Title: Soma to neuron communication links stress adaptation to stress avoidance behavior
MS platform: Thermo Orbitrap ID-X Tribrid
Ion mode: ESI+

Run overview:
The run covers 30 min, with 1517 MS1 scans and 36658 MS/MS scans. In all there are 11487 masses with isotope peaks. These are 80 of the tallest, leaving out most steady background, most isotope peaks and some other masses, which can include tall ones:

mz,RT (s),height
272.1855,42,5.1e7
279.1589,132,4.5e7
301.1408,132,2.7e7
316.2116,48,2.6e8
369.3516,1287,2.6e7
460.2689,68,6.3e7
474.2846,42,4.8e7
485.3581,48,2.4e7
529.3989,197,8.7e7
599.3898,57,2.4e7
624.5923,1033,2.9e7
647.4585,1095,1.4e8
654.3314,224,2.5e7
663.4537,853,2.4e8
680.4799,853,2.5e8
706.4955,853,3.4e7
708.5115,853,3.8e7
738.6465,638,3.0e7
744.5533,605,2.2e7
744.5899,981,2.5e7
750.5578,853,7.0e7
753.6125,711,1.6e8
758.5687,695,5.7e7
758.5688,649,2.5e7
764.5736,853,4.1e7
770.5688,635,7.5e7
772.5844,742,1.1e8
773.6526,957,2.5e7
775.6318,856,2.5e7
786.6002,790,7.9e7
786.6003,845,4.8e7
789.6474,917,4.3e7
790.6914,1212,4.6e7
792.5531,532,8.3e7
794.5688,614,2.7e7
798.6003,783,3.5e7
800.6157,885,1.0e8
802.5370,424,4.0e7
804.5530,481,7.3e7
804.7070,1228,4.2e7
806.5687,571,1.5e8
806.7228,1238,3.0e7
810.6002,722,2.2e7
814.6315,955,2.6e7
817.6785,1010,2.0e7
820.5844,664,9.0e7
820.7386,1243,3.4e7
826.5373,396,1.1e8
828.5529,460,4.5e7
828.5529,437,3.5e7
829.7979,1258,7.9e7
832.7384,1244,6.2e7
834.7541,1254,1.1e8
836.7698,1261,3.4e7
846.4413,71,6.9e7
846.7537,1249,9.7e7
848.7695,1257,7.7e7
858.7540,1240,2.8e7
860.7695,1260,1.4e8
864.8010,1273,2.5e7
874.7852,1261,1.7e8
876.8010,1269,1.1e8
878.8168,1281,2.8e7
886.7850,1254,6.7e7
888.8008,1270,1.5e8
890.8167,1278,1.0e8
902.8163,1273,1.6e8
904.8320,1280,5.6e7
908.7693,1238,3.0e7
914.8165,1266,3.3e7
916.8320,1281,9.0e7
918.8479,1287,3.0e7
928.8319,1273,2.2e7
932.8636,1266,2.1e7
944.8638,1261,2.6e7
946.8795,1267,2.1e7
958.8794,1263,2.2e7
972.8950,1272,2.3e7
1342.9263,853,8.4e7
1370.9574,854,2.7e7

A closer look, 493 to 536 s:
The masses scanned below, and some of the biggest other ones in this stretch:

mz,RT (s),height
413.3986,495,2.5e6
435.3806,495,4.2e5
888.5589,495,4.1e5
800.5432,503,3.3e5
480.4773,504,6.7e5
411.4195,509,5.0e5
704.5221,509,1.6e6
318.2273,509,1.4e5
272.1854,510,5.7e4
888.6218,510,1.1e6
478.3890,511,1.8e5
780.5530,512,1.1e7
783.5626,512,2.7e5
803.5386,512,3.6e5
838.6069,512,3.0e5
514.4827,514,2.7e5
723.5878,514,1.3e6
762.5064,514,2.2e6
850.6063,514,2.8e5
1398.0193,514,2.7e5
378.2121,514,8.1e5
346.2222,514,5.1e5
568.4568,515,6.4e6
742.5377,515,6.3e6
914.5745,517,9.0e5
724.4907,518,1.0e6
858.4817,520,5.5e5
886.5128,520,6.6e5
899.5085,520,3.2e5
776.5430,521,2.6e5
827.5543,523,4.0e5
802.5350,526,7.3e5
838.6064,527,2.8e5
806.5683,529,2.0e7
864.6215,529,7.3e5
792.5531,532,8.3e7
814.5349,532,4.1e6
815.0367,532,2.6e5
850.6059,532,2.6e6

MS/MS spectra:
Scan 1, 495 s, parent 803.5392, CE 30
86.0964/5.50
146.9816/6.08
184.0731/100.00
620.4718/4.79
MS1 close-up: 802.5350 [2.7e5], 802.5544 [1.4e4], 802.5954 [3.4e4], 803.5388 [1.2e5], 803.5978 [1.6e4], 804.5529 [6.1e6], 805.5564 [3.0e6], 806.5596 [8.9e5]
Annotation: Ion formula C44H78NNaO8P+; adduct and structure open. Confidence 0.95. Likely class: Glycerophospholipids. What was isolated is the M+1 isotope of that ion.

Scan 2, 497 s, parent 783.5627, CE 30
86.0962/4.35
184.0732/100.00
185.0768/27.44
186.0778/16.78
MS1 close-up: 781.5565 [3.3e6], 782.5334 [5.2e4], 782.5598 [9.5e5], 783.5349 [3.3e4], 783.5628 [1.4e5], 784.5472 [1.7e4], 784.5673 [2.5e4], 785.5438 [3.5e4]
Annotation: Ion formula probably C43H80N2O8P+.
Peak assignments: 184.0732: C5H15NO4P+; 86.0962: C5H12N+

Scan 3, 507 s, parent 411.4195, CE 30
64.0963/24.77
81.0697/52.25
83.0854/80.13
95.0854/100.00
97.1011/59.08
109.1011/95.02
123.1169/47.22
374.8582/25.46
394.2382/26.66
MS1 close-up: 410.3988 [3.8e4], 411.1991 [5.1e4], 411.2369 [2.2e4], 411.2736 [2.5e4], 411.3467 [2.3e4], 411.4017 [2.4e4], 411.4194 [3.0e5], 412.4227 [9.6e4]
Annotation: C27H55O2+; most likely C27H54O2 as [M+H]+. No structure assigned. Confidence 0.92.
Peak assignments: 123.1169: C9H15+; 109.1011: C8H13+; 97.1011: C7H13+; 95.0854: C7H11+; 83.0854: C6H11+; 81.0697: C6H9+

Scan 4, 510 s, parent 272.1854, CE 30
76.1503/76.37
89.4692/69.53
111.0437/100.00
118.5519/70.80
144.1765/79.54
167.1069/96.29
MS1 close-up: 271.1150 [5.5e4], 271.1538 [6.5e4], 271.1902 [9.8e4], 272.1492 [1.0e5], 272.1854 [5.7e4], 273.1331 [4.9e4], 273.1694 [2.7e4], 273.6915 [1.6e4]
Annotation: Ion formula probably C14H26NO4+. Some main peaks are unassigned, so the spectrum may be mixed. The spectrum may be mixed.

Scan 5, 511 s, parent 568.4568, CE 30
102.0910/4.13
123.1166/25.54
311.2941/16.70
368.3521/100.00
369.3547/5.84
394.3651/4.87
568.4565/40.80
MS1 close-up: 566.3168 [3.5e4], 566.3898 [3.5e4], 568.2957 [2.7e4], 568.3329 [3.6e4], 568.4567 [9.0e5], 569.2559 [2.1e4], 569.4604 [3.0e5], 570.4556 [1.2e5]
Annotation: Ion formula probably C33H62NO6+. Confidence 0.85.
Peak assignments: 568.4565: C33H62NO6+ precursor; 368.3521: C23H46NO2+; 311.2941: C20H39O2+; 123.1166: C9H15+; 102.0910: C5H12NO+

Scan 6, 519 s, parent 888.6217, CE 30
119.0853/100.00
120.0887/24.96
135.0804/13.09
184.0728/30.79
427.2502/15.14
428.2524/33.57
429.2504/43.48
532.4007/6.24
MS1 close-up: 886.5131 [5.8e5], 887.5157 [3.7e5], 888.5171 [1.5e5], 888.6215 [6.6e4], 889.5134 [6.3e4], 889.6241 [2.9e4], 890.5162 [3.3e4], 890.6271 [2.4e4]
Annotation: Small ions: 135.0804 C9H11O+, 119.0853 C9H11+. The spectrum may be mixed.

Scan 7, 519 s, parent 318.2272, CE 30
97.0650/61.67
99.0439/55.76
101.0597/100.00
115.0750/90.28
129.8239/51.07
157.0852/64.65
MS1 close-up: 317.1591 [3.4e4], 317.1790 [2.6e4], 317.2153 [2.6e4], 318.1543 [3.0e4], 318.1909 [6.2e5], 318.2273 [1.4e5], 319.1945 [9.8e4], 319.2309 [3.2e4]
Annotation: Ion formula probably C16H32NO5+. A better scan would help confirm this. Confidence 0.89. The spectrum may be mixed.
Peak assignments: 157.0852: C8H13O3+; 115.0750: C6H11O2+; 101.0597: C5H9O2+; 99.0439: C5H7O2+; 97.0650: C6H9O+

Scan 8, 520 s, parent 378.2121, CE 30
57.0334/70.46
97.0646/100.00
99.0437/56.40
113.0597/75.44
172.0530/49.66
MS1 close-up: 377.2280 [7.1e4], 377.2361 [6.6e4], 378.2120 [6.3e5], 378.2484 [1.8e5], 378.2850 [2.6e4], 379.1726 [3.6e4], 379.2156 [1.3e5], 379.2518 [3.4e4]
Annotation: C17H32NO8+; most likely C17H28O8 as [M+NH4]+. No structure assigned. A better scan would help confirm this. Confidence 0.86.
Peak assignments: 113.0597: C6H9O2+; 99.0437: C5H7O2+; 97.0646: C6H9O+; 57.0334: C3H5O+
Ranked candidates for C17H28O8 [M+NH4]+: C(OCC(COCC1CO1)(COCC1CO1)COCC1CO1)C1CO1: 34%; CCC(=O)OCC(COC(=O)CC)(COC(=O)CC)COC(=O)CC: 5%; not listed: 61%

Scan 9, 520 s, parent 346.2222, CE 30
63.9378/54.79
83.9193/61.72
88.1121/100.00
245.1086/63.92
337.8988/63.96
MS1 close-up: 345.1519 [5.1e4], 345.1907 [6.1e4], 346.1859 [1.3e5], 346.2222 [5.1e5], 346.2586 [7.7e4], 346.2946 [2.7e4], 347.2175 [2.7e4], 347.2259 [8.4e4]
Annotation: Ion formula probably C17H32NO6+. A better scan would help confirm this. Some main peaks are unassigned, so the spectrum may be mixed.

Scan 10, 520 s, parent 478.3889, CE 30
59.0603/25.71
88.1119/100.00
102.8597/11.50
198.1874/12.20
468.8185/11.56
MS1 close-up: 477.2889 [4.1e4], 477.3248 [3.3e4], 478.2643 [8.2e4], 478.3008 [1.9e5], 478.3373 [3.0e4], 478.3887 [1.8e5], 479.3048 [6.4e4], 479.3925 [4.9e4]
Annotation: Ion formula probably C29H52NO4+. Confidence 0.83. Likely class: Steroids and steroid derivatives. The spectrum may be mixed.
Peak assignments: 88.1119: C5H14N+

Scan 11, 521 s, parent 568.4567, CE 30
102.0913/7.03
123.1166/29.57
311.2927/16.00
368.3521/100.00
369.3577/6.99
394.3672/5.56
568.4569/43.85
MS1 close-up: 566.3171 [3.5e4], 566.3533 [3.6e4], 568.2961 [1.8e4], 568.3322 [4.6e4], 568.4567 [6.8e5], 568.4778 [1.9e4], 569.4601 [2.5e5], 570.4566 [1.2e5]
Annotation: C33H62NO6+; most likely C33H61NO6 as [M+H]+. No structure assigned. Confidence 0.84.
Peak assignments: 568.4569: C33H62NO6+ precursor; 394.3672: C25H48NO2+; 368.3521: C23H46NO2+; 123.1166: C9H15+; 102.0913: C5H12NO+
Ranked candidates for C33H61NO6 [M+H]+: CCCCCCCCCCCCCCCCCC(=O)OCCN1C(C)(C)CC(OC(=O)CCC(=O)O)CC1(C)C (in silico): 21%; not listed: 79%

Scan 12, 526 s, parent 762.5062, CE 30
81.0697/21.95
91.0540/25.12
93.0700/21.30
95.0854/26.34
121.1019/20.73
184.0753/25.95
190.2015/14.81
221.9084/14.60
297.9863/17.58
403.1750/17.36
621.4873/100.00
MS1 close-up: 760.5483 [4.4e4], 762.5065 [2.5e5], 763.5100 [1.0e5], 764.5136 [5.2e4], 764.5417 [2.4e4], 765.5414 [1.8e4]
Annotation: Ion formula C43H73NO8P+; adduct and structure open. Confidence 0.97. Likely class: Glycerophospholipids.
Peak assignments: 621.4873: C41H65O4+; 297.9863: C11H7O8P+•; 184.0753: C12H10NO+; 121.1019: C9H13+; 95.0854: C7H11+; 93.0700: C7H9+; 91.0540: C7H7+; 81.0697: C6H9+

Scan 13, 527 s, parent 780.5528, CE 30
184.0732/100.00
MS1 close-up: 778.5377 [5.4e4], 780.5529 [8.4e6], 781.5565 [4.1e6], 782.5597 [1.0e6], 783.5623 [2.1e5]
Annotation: C44H79NO8P+; most likely C44H78NO8P as [M+H]+. No structure assigned. Confidence 1.00. Likely class: Glycerophospholipids.
Peak assignments: 184.0732: C5H15NO4P+

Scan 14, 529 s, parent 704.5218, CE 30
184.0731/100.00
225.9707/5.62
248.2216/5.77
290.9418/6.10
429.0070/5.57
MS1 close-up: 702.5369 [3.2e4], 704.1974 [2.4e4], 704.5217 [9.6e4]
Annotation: Fragments are those of a phosphatidylcholine. Mass fits PC 30:1, C38H74NO8P, as [M+H]+.
Peak assignments: 248.2216: C13H30NO3+; 184.0731: C5H15NO4P+

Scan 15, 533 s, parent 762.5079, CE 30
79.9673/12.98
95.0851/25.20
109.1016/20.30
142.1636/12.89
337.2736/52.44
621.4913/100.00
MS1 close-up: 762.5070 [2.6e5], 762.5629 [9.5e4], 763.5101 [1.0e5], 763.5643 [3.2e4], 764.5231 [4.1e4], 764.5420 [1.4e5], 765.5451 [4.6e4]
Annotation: Ion formula probably C43H73NO8P+. A better scan would help confirm this.

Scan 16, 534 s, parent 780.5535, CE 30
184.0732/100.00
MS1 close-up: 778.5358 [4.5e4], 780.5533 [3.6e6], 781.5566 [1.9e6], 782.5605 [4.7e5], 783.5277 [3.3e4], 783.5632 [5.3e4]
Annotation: C44H79NO8P+; most likely C44H78NO8P as [M+H]+. No structure assigned. Confidence 1.00. Likely class: Glycerophospholipids.
Peak assignments: 184.0732: C5H15NO4P+

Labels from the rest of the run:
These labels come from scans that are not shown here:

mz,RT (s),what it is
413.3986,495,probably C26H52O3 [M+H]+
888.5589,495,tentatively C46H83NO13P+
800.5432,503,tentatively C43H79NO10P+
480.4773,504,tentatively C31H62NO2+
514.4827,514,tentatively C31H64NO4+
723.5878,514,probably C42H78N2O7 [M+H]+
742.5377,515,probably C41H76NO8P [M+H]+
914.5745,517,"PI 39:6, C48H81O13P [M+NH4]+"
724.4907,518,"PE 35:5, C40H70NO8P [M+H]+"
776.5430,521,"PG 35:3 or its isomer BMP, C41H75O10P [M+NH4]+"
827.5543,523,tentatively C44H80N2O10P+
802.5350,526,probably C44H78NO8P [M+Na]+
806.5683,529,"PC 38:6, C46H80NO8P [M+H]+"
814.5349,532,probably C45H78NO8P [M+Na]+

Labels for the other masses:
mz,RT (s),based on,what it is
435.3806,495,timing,probably [M+Na]+ of the molecule that gives 413.3986 (C26H52O3)
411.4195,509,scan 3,probably C27H54O2 [M+H]+
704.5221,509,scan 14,"PC 30:1, C38H74NO8P [M+H]+"
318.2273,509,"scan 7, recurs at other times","tentatively C16H32NO5+ (the spectrum may be mixed) (perhaps background, or a peak's tail)"
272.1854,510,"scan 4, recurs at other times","tentatively C14H26NO4+ (the spectrum may be mixed) (perhaps background, or a peak's tail)"
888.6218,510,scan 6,not assigned
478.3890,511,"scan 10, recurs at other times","tentatively C29H52NO4+ (the spectrum may be mixed) (perhaps background, or a peak's tail)"
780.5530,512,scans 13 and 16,probably C44H78NO8P [M+H]+
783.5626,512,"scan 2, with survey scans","probably an isotope peak of 780.5530, and not the ion that its scan alone suggests"
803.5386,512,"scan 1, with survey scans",probably an isotope peak of 802.5350
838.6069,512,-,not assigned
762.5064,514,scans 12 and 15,C43H73NO8P+
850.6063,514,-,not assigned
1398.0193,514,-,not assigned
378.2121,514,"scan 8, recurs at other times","probably C17H28O8 [M+NH4]+ (perhaps background, or a peak's tail)"
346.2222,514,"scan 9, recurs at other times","tentatively C17H32NO6+ (the spectrum may be mixed) (perhaps background, or a peak's tail)"
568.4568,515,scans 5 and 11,probably C33H61NO6 [M+H]+
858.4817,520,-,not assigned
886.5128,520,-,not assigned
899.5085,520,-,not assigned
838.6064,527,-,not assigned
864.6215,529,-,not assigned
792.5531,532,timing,probably [M+H]+ of the molecule that gives 814.5349 (C45H78NO8P)
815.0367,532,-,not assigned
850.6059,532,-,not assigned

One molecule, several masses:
- At 495 s, 2 masses probably come from one molecule, C26H52O3: 413.3986 [M+H]+ and 435.3806 [M+Na]+.
- At 532 s, 2 masses probably come from one molecule, C45H78NO8P: 814.5349 [M+Na]+ and 792.5531 [M+H]+.